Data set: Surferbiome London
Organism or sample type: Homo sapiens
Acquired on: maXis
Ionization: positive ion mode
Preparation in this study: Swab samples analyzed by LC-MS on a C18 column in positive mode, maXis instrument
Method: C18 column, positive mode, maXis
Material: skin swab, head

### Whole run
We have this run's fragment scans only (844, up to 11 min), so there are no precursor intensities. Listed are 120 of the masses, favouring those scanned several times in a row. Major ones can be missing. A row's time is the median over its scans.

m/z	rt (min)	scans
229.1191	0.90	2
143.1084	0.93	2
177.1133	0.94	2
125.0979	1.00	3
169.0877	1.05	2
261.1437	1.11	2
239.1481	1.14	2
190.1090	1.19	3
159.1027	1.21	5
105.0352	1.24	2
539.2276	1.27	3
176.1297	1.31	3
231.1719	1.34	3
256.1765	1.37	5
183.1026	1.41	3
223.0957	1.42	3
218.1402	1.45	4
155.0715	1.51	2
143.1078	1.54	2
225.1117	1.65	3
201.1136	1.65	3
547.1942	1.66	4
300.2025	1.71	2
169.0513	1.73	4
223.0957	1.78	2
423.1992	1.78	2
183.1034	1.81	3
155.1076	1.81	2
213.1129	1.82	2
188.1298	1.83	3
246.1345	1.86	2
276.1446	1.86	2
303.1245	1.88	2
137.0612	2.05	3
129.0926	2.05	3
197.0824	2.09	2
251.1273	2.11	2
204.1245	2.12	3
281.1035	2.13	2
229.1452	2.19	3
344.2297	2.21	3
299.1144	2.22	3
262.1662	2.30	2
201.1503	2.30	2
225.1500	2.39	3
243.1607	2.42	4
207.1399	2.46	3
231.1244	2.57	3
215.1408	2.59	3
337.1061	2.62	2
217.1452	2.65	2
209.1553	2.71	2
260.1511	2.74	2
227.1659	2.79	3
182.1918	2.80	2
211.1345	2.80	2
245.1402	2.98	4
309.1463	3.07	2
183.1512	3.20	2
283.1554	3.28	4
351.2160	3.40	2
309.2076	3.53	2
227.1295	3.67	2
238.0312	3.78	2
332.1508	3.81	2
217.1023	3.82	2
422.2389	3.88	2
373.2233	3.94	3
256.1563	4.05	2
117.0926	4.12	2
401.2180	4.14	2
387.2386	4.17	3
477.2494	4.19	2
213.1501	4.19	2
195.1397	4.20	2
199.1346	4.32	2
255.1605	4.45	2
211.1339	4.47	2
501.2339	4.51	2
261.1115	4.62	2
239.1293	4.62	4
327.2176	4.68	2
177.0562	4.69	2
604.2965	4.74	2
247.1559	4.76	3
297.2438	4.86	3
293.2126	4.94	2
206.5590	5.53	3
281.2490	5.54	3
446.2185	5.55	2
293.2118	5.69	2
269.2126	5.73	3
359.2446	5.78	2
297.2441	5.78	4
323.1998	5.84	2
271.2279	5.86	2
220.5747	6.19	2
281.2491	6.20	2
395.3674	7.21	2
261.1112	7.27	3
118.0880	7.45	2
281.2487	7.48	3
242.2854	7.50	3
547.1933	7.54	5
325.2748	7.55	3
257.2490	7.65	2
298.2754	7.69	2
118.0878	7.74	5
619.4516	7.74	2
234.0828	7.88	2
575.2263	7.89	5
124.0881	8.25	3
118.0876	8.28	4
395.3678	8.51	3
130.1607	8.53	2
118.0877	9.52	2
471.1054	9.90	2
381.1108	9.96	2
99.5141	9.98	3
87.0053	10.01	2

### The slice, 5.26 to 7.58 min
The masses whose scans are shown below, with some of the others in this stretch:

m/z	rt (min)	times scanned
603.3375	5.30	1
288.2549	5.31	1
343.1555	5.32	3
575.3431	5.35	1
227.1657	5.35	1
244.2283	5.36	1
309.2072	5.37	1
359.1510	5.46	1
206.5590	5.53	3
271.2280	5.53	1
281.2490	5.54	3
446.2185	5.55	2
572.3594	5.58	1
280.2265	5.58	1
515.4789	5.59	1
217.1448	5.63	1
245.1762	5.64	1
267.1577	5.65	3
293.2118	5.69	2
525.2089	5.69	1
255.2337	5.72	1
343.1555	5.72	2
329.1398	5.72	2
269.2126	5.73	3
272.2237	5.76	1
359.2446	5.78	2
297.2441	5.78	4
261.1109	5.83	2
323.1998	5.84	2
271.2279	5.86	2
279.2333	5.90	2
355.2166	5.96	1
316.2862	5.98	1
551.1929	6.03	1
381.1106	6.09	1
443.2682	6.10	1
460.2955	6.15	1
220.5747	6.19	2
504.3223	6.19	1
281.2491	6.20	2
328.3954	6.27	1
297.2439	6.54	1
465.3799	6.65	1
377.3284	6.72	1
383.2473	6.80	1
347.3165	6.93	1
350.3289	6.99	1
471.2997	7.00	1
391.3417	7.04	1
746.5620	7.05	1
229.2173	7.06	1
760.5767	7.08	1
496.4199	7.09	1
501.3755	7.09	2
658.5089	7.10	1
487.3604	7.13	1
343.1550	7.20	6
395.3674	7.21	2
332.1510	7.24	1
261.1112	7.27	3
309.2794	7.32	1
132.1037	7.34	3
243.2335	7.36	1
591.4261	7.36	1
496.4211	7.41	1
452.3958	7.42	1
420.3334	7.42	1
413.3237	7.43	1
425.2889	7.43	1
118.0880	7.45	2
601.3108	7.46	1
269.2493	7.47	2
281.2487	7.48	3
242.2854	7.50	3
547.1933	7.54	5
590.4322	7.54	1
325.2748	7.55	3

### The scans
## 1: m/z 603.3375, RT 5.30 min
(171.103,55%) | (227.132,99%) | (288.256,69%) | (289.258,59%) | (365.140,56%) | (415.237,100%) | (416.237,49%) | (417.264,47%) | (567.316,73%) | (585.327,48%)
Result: The ion is C30H51O12+. A better scan would help confirm this. Much of the strong signal is not assigned to this ion.

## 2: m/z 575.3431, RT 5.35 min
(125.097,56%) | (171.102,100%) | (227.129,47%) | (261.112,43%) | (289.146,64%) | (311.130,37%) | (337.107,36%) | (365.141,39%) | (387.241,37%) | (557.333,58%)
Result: Tentative composition C29H51O11+. A better scan would help confirm this.

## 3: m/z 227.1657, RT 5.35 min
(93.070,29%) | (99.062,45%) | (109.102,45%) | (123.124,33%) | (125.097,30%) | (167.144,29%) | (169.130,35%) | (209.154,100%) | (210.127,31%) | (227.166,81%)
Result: Mass differences fit H2O to 209.154, C2H4O2 to 167.144. Low-mass fragments fit 93.070 C7H9+.

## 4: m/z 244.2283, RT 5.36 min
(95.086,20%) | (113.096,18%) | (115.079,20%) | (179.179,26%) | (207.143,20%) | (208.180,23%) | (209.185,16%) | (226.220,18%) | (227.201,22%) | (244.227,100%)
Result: The ion is C14H30NO2+.

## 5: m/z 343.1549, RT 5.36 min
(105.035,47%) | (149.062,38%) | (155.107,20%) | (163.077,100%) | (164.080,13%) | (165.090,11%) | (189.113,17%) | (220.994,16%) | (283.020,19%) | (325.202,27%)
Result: Tentative composition C20H23O5+. Much of the strong signal is not assigned to this ion.

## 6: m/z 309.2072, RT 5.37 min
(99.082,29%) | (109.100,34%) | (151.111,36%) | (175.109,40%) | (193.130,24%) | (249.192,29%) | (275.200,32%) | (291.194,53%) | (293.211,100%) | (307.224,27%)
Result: Tentative composition C18H29O4+. Much of the strong signal is not assigned to this ion.

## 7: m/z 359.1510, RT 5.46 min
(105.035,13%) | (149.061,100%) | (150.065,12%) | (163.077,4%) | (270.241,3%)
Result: Tentative composition C20H23O6+. A better scan would help confirm this. Much of the strong signal is not assigned to this ion.

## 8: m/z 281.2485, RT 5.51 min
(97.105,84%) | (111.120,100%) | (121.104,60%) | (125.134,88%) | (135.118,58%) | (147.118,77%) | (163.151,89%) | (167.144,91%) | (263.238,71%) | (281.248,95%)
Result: Tentative composition C18H33O2+. Much of the strong signal is not assigned to this ion.

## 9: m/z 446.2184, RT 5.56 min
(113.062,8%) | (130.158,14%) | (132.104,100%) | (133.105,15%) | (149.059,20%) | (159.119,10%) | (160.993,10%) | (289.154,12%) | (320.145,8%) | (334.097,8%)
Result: Tentative composition C24H32NO7+. Much of the strong signal is not assigned to this ion.

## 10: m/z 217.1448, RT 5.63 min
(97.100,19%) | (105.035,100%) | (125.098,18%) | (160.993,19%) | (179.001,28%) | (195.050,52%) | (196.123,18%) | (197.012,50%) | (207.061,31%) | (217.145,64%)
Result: Low-mass fragments fit 97.100 C7H13+.

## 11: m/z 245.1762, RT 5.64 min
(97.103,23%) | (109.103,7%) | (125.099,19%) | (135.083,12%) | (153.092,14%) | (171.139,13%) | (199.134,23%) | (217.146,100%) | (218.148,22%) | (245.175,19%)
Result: Tentative composition C13H25O4+. A better scan would help confirm this. Much of the strong signal is not assigned to this ion.

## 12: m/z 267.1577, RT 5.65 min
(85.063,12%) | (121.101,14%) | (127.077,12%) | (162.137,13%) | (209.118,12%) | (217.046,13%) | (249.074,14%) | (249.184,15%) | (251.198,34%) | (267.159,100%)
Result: Tentative composition C15H23O4+. A better scan would help confirm this. Much of the strong signal is not assigned to this ion.

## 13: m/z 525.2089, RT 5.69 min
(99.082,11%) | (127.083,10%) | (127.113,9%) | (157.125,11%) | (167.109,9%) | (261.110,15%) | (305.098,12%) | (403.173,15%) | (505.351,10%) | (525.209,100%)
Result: Tentative composition C27H34NaO9+. A better scan would help confirm this.

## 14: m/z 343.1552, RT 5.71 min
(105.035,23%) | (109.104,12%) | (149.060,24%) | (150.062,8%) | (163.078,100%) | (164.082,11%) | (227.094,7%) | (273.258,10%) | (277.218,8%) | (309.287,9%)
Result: Tentative composition C20H23O5+. Much of the strong signal is not assigned to this ion.

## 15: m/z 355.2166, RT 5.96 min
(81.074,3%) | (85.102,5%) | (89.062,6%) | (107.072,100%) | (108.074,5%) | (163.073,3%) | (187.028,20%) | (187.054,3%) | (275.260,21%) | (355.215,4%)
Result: Tentative formulas, best first: C25H27N2+, score 0.30.

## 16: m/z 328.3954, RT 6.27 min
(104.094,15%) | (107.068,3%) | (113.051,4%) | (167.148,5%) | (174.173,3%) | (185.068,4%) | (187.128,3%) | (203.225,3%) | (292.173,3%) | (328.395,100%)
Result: Unknown.

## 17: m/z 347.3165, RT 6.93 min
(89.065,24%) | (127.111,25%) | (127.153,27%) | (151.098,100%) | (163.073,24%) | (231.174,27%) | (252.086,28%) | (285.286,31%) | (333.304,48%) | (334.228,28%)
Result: Tentative composition C20H43O4+. A better scan would help confirm this. Much of the strong signal is not assigned to this ion.

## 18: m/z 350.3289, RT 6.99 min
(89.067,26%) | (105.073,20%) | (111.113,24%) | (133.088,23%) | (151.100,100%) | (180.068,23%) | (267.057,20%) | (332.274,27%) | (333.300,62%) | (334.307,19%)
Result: Tentative composition C19H44NO4+. A better scan would help confirm this.

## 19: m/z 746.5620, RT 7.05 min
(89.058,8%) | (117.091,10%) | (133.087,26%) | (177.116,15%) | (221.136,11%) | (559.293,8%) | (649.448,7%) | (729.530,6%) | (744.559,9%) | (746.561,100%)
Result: Tentative composition C37H80NO13+. This spectrum alone may not be enough to confirm it.

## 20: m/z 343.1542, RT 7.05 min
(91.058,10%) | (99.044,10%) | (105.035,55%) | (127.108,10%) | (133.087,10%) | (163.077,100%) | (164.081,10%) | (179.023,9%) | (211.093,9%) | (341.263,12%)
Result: The ion is C20H23O5+.

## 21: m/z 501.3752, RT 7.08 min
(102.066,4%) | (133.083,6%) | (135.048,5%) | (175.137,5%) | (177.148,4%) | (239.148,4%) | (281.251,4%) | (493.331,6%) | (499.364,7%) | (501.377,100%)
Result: Tentative composition C26H54NaO7+. This ion alone may not settle the call.

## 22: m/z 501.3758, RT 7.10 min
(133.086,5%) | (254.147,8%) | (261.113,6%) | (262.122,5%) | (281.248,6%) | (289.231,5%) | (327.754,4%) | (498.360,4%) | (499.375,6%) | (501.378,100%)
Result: Tentative composition C26H54NaO7+. This ion alone may not settle the call.

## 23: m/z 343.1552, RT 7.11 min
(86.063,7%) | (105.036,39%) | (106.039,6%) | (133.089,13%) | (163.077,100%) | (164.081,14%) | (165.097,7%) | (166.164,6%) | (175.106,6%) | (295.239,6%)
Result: The ion is C20H23O5+.

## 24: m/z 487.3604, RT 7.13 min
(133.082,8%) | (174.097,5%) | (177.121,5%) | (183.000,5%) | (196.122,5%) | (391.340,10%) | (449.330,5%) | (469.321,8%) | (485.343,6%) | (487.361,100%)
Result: Tentative composition C25H52NaO7+. This ion alone may not settle the call.

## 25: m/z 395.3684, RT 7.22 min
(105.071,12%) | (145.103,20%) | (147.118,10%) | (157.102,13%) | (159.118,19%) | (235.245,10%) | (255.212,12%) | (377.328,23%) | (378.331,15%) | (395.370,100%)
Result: No annotation.

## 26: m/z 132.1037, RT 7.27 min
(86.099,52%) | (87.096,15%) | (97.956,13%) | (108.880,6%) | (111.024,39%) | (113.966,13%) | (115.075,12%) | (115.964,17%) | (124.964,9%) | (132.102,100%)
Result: The ion is C6H14NO2+.

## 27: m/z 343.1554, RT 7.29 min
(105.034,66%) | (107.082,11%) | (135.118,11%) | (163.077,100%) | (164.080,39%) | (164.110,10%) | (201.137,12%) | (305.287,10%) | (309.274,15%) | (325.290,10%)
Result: The ion is C20H23O5+. Much of the strong signal is not assigned to this ion.

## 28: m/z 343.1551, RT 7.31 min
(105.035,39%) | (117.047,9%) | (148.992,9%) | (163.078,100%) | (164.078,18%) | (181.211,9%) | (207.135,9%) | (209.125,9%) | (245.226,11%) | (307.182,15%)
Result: The ion is C20H23O5+. Much of the strong signal is not assigned to this ion.

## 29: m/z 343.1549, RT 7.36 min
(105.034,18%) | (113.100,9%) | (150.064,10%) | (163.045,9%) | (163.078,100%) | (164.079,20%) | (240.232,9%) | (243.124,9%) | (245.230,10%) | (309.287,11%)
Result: The ion is C20H23O5+. Much of the strong signal is not assigned to this ion.

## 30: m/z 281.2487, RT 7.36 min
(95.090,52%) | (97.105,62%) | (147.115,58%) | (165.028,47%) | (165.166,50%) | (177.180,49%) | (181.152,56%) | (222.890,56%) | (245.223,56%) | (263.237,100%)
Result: Tentative composition C18H33O2+. Much of the strong signal is not assigned to this ion.

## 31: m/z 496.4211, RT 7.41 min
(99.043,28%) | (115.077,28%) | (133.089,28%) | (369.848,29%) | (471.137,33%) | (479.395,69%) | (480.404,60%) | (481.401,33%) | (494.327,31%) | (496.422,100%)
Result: Tentative composition C26H58NO7+. A better scan would help confirm this.

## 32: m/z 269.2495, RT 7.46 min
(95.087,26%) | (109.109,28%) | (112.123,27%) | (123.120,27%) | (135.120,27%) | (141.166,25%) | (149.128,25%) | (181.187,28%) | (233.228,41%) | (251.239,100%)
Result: Tentative composition C17H33O2+. A better scan would help confirm this. Much of the strong signal is not assigned to this ion.

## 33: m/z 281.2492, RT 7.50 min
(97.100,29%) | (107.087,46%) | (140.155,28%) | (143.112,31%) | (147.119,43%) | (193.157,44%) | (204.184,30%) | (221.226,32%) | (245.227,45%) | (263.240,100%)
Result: Tentative composition C18H33O2+. Much of the strong signal is not assigned to this ion.

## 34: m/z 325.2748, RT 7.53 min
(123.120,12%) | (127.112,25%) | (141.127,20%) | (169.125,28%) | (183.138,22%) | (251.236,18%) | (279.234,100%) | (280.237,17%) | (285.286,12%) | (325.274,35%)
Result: Tentative composition C20H37O3+.

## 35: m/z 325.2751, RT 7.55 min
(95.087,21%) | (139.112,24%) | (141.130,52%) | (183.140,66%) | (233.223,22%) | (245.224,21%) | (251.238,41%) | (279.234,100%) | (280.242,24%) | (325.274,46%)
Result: The ion is C20H37O3+. A better scan would help confirm this. Much of the strong signal is not assigned to this ion.

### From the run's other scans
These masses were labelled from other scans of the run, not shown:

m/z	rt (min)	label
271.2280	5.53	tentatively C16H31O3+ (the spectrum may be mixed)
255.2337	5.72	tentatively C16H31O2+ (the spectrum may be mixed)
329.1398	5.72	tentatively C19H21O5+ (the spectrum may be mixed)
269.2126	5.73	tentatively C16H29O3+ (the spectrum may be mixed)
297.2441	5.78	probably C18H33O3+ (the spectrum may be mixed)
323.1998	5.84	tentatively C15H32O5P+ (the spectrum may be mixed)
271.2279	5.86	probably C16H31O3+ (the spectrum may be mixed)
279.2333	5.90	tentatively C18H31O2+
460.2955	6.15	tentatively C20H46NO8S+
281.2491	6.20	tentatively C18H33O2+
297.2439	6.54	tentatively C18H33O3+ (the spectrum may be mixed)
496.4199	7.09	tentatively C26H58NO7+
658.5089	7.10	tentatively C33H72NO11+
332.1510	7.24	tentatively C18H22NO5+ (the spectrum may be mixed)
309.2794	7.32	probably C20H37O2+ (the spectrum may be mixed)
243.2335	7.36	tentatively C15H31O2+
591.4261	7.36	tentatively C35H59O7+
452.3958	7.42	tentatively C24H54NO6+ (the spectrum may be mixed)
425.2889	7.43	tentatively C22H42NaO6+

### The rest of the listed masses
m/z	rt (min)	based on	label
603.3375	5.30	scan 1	probably C30H51O12+ (the spectrum may be mixed)
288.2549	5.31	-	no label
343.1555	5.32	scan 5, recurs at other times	tentatively C20H23O5+ (the spectrum may be mixed) (perhaps background, or a peak's tail)
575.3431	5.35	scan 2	tentatively C29H51O11+
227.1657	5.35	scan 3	no label
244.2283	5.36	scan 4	probably C14H30NO2+
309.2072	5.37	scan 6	tentatively C18H29O4+ (the spectrum may be mixed)
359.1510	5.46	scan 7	tentatively C20H23O6+ (the spectrum may be mixed)
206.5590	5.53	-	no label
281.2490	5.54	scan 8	tentatively C18H33O2+ (the spectrum may be mixed)
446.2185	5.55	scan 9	tentatively C24H32NO7+ (the spectrum may be mixed)
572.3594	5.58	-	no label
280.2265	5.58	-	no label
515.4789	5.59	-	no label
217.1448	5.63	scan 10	no label
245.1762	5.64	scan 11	tentatively C13H25O4+ (the spectrum may be mixed)
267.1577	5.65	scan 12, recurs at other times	tentatively C15H23O4+ (the spectrum may be mixed) (perhaps background, or a peak's tail)
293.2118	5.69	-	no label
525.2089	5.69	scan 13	tentatively C27H34NaO9+
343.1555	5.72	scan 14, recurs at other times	tentatively C20H23O5+ (the spectrum may be mixed) (perhaps background, or a peak's tail)
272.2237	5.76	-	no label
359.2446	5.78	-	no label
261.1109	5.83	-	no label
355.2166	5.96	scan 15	no label
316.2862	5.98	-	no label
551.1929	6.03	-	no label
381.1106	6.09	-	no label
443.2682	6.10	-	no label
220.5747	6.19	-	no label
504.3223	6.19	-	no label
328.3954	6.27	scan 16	no label
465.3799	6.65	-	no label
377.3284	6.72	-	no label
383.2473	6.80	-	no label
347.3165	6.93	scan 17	tentatively C20H43O4+ (the spectrum may be mixed)
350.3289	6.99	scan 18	tentatively C19H44NO4+
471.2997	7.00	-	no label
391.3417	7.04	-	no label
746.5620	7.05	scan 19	tentatively C37H80NO13+
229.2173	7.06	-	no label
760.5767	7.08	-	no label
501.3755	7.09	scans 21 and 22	tentatively C26H54NaO7+
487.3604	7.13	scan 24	tentatively C25H52NaO7+
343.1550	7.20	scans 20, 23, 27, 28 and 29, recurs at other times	probably C20H23O5+ (perhaps background, or a peak's tail)
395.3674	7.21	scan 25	no label
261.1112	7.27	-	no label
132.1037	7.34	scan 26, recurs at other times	probably C6H14NO2+ (perhaps background, or a peak's tail)
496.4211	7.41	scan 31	tentatively C26H58NO7+
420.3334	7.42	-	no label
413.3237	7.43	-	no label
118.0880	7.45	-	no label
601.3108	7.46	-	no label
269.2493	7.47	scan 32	tentatively C17H33O2+ (the spectrum may be mixed)
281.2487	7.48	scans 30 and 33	tentatively C18H33O2+ (the spectrum may be mixed)
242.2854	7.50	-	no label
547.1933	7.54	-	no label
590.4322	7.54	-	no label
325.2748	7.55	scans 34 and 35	tentatively C20H37O3+